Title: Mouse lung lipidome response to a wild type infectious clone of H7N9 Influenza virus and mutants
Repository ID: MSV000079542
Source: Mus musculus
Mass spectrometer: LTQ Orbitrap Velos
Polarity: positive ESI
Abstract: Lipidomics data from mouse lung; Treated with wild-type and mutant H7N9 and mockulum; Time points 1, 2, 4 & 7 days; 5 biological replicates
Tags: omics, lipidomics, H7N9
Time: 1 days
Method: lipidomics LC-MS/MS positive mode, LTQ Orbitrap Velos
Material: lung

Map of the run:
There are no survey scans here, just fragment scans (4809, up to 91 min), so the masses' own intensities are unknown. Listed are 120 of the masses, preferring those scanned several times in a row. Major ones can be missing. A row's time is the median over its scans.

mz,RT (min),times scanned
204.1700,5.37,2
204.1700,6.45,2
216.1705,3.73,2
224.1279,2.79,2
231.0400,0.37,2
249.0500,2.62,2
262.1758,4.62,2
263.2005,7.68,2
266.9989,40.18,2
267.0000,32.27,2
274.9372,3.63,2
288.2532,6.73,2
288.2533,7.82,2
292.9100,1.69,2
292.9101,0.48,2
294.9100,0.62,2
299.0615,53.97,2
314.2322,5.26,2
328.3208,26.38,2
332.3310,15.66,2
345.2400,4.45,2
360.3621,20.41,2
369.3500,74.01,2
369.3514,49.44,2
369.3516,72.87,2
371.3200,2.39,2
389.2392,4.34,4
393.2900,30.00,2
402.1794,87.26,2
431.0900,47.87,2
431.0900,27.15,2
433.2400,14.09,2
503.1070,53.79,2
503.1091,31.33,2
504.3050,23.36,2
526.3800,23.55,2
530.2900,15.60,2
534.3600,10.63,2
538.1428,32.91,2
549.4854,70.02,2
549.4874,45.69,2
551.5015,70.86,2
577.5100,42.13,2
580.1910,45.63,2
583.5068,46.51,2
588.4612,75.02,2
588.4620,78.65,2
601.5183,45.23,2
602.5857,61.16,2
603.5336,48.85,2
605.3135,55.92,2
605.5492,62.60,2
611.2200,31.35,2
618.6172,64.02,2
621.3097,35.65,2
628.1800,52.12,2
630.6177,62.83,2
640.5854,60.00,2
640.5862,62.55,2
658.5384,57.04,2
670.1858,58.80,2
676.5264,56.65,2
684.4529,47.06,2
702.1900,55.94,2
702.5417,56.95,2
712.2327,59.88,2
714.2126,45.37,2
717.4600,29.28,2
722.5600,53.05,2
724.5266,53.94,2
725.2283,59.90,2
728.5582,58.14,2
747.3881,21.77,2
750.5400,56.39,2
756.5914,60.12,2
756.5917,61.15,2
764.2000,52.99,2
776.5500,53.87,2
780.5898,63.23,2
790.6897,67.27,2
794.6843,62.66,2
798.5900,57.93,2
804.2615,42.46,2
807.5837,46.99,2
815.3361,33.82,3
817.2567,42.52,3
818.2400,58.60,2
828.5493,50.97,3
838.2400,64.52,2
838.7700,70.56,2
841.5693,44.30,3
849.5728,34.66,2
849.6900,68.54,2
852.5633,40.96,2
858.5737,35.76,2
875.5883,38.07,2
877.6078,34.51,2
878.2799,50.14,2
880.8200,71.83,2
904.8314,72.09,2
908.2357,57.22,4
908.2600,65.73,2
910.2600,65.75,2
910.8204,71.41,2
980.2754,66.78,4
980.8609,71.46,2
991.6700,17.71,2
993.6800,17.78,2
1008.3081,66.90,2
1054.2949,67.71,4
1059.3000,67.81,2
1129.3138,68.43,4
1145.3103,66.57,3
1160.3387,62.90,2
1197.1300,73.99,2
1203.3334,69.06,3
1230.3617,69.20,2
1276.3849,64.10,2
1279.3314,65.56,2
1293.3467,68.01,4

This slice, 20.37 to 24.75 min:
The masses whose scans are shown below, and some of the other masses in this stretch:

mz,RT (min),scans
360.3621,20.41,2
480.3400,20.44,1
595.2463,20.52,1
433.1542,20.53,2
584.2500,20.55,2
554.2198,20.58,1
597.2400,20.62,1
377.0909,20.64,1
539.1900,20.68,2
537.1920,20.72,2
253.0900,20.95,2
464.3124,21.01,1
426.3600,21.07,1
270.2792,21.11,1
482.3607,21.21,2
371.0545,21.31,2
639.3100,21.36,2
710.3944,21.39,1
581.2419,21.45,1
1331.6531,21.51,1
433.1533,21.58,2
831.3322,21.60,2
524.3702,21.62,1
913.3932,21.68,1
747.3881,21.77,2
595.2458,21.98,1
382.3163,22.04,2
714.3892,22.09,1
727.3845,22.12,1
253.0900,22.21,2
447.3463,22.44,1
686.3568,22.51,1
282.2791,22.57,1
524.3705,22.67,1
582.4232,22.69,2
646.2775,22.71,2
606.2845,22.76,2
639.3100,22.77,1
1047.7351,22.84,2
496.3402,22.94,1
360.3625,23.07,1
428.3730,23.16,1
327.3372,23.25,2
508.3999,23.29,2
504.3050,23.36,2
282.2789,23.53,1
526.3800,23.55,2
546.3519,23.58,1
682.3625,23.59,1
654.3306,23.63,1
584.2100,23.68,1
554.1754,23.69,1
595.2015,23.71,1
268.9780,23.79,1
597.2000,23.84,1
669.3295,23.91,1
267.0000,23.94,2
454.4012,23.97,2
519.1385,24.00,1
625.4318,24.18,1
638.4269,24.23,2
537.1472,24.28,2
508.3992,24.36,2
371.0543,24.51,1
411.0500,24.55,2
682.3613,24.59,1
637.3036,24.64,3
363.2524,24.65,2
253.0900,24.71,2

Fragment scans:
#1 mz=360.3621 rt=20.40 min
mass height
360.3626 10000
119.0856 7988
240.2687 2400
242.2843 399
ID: The ion is C25H46N+. (p = 1.00).
Peak assignments: 119.0856 = C9H11+; 240.2687 = C16H34N+ (loss of C9H12); 242.2843 = C16H36N+ (loss of C9H10); 360.3626 = precursor

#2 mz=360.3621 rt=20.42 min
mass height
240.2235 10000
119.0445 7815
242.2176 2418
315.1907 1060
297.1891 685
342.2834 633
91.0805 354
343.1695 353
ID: The ion is C25H46N+. A better scan would help confirm this.

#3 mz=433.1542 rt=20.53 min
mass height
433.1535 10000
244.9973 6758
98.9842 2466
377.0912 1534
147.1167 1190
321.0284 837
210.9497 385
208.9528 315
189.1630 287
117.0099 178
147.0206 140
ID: Mass differences fit C4H8 to 377.0912. Small ions: 147.1167 C11H15+. No formula scored well. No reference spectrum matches.

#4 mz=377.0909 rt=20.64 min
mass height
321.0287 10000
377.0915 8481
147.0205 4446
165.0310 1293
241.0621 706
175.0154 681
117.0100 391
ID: Likely metal adduct ion. (p = 0.66)

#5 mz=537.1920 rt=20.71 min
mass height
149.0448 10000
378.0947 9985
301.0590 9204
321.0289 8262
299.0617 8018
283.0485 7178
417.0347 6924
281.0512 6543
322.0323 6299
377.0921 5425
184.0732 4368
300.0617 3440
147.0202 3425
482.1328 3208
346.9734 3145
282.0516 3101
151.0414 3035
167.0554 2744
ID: No formula scored well. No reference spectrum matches.

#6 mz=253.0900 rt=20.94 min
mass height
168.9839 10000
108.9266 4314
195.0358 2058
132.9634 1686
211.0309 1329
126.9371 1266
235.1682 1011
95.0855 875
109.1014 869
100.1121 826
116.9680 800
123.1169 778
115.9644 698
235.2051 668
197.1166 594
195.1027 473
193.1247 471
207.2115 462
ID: Small ions: 123.1169 C9H15+, 109.1014 C8H13+, 95.0855 C7H11+. No formula scored well. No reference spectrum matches.

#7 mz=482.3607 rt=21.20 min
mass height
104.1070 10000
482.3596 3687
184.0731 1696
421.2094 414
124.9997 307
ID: Likely the lipid LPC O-16:0 (C24H52NO6P, [M+H]+). (p = 0.83).
Peak assignments: 104.1070 = C5H14NO+; 184.0731 = C5H15NO4P+; 482.3596 = precursor

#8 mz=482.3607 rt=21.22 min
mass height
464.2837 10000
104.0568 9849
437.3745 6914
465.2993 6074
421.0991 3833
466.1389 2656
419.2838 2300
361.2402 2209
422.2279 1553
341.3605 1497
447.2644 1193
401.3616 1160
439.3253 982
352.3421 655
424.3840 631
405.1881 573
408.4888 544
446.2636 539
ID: The ion is C24H53NO6P+. A better scan would help confirm this. Much of the strong signal is not assigned to this ion.

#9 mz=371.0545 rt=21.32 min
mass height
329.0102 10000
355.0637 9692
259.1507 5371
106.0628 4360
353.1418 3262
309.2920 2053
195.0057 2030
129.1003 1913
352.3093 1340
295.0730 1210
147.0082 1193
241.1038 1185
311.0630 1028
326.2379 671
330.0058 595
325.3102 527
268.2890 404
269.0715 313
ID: Likely metal adduct ion. A better scan would help confirm this. (p = 0.76)

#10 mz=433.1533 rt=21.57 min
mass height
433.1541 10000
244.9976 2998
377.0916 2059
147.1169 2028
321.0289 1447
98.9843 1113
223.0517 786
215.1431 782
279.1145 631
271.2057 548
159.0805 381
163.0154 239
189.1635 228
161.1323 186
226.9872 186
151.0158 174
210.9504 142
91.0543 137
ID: Mass differences fit C4H8 to 377.0916. Small ions: 161.1323 C12H17+, 147.1169 C11H15+. Ranked ion formulas (unconfirmed): C24H27NaO4P+, score 0.13. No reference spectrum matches.

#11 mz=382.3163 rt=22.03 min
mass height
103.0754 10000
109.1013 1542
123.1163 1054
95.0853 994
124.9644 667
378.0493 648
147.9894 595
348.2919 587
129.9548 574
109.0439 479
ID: Small ions: 123.1163 C9H15+, 109.1013 C8H13+, 103.0754 C5H11O2+, 95.0853 C7H11+. No formula scored well. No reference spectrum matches.

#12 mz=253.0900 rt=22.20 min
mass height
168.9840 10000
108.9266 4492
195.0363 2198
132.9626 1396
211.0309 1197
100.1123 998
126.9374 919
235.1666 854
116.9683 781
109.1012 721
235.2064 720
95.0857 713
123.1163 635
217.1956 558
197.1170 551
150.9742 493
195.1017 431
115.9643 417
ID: Small ions: 123.1163 C9H15+, 109.1012 C8H13+, 95.0857 C7H11+. No formula scored well. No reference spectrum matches.

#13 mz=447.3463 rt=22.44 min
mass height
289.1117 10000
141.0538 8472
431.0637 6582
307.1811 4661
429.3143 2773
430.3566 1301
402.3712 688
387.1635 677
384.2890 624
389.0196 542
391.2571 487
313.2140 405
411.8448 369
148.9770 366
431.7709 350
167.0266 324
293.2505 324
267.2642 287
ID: Tentative composition C28H47O4+. Much of the strong signal is not assigned to this ion.

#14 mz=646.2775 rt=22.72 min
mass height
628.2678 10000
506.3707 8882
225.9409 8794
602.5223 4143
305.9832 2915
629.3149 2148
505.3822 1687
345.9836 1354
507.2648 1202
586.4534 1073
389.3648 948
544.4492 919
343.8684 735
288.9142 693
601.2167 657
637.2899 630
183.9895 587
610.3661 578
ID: Tentatively CCN(CC)c1ccc2c(c1)OC(=CC=C1C(=O)N(CCCCCC(=O)O)C(=O)N(CCCS(=O)(=O)O)C1=O)C=C2C(C)(C)C (C32H43N3O9S, [M+H]+). (p = 0.54).
Candidates for C32H43N3O9S [M+H]+, with the chance of each: 0.54 CCN(CC)c1ccc2c(c1)OC(=CC=C1C(=O)N(CCCCCC(=O)O)C(=O)N(CCCS(=O)(=O)O)C1=O)C=C2C(C)(C)C; 0.46 other
Peak assignments: 507.2648 = C27H41NO6S+•; 628.2678 = C32H42N3O8S+ (loss of H2O)

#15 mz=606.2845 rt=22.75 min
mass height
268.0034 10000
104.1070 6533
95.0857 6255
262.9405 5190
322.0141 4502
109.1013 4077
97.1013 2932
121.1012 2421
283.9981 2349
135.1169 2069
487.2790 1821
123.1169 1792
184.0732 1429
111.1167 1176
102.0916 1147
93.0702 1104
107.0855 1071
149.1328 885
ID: Small ions: 149.1328 C11H17+, 135.1169 C10H15+, 123.1169 C9H15+, 121.1012 C9H13+, 111.1167 C8H15+, 109.1013 C8H13+, 107.0855 C8H11+, 104.1070 C5H14NO+, 102.0916 C5H12NO+, 97.1013 C7H13+, 95.0857 C7H11+, 93.0702 C7H9+. Commonly read as 104.1070 (choline), though other structures fit. No formula scored well. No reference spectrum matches.

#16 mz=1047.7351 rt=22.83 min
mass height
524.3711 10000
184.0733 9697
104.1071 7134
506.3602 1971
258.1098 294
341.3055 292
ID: The ion is C52H109N2O14P2+. (p = 0.99).
Peak assignments: 104.1071 = C5H14NO+; 184.0733 = C5H15NO4P+; 506.3602 = C26H53NO6P+

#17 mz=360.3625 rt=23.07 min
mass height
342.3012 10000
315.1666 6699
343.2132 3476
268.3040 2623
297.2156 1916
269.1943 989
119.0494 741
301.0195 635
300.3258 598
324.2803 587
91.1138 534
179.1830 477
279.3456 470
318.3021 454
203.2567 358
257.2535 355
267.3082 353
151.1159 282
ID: Tentative composition C25H46N+.

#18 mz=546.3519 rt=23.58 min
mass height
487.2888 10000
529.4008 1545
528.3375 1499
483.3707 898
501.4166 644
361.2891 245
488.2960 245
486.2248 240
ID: Tentative composition C26H54NNaO7P+. Another ion of the same compound would help confirm this. Much of the strong signal is not assigned to this ion.

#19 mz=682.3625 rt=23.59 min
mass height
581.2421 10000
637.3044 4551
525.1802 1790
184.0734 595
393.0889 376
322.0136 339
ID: Mass differences fit C2H7N to 637.3044. Ranked ion formulas (unconfirmed): C31H56NO15+, score 0.66. Assuming C31H56NO15+: assigned ions: 637.3044 C29H49O15+, 581.2421 C25H41O15+, 525.1802 C21H33O15+. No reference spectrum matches.

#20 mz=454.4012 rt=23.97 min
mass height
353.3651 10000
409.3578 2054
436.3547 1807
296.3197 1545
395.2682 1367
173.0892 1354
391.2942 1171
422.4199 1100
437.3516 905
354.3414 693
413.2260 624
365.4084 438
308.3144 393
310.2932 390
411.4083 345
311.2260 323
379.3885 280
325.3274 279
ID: Tentative composition C26H52N3O3+. A better scan would help confirm this. (p = 0.78)

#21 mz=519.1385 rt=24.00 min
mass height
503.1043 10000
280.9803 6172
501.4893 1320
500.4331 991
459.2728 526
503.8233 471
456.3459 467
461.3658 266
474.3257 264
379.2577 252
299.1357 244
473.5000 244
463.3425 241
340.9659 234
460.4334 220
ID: Likely siloxane background ion. A better scan would help confirm this. (p = 0.93)

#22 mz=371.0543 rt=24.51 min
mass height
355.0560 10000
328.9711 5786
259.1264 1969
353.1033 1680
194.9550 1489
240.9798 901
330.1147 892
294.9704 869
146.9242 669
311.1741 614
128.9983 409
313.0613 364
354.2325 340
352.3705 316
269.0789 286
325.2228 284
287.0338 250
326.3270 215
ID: Likely metal adduct ion. A better scan would help confirm this. (p = 0.73)

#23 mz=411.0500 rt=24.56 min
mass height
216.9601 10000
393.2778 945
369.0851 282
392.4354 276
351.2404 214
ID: Ranked ion formulas (unconfirmed): C18H17Cl2N2O5+, score 0.19. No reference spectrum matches.

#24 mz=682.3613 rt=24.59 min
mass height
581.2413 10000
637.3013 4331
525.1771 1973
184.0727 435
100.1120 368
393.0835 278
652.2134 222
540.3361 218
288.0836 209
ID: Ranked ion formulas (unconfirmed): C35H56NO10S+, score 0.49. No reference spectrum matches.

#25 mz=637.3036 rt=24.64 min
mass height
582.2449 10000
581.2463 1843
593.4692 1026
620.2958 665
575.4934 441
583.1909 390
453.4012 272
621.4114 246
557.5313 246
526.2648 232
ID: Tentative composition C33H51O8P2+. A better scan would help confirm this.

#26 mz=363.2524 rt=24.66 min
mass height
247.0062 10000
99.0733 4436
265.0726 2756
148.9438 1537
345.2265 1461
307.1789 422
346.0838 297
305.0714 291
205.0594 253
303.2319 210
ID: The ion is C22H35O4+. A better scan would help confirm this. Much of the strong signal is not assigned to this ion.

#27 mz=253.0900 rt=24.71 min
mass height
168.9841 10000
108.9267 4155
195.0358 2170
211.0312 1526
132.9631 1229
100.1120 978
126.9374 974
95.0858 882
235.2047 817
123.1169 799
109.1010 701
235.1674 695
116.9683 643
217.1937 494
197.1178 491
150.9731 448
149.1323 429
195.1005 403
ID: Small ions: 123.1169 C9H15+, 109.1010 C8H13+, 95.0858 C7H11+. No formula scored well. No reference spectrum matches.

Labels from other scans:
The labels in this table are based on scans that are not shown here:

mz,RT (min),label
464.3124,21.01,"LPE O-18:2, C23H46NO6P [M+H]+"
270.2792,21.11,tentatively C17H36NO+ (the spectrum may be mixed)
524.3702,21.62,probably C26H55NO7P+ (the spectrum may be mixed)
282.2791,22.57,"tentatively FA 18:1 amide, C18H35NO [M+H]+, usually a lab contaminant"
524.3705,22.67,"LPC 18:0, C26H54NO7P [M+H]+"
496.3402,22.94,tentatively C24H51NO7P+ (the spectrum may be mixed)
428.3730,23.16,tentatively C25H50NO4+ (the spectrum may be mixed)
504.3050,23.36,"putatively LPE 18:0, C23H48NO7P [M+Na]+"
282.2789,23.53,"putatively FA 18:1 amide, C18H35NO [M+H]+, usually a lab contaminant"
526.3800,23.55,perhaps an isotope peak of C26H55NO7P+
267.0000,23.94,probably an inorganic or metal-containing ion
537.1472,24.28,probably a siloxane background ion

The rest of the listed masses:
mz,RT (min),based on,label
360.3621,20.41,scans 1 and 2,C25H46N+
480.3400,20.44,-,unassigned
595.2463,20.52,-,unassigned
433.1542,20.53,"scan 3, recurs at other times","unassigned (perhaps background, or a peak's tail)"
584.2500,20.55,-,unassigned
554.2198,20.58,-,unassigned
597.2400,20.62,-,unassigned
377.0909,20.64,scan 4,probably a metal adduct ion
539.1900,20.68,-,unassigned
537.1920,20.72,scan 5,unassigned
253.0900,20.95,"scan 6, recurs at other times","unassigned (perhaps background, or a peak's tail)"
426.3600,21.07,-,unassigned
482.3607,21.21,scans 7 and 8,"likely LPC O-16:0, C24H52NO6P [M+H]+"
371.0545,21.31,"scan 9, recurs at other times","probably a metal adduct ion (perhaps background, or a peak's tail)"
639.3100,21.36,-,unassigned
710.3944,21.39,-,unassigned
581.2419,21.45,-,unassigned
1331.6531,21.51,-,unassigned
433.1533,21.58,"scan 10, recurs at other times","unassigned (perhaps background, or a peak's tail)"
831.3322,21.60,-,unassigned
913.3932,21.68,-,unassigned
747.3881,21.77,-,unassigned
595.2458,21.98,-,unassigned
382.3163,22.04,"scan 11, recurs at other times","unassigned (perhaps background, or a peak's tail)"
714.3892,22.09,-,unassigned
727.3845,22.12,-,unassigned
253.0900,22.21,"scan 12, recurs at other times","unassigned (perhaps background, or a peak's tail)"
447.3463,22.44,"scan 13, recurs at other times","tentatively C28H47O4+ (the spectrum may be mixed) (perhaps background, or a peak's tail)"
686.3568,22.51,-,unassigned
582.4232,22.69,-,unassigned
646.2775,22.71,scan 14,"tentatively CCN(CC)c1ccc2c(c1)OC(=CC=C1C(=O)N(CCCCCC(=O)O)C(=O)N(CCCS(=O)(=O)O)C1=O)C=C2C(C)(C)C, C32H43N3O9S [M+H]+"
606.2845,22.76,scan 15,unassigned
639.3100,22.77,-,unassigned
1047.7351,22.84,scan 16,C52H109N2O14P2+
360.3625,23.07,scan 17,tentatively C25H46N+
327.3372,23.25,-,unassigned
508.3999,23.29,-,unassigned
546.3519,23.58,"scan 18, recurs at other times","tentatively C26H54NNaO7P+ (the spectrum may be mixed) (perhaps background, or a peak's tail)"
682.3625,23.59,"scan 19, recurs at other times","unassigned (perhaps background, or a peak's tail)"
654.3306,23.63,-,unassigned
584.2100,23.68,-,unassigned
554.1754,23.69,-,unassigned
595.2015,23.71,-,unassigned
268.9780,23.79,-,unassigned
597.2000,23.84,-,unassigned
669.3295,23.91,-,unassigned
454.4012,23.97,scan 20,tentatively C26H52N3O3+
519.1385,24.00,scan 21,probably a siloxane background ion
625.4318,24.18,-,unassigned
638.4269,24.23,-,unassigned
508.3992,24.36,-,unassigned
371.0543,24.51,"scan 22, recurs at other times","probably a metal adduct ion (perhaps background, or a peak's tail)"
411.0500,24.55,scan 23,unassigned
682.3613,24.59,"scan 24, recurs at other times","unassigned (perhaps background, or a peak's tail)"
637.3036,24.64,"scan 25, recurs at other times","tentatively C33H51O8P2+ (perhaps background, or a peak's tail)"
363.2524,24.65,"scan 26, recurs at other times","probably C22H35O4+ (the spectrum may be mixed) (perhaps background, or a peak's tail)"
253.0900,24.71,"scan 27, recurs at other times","unassigned (perhaps background, or a peak's tail)"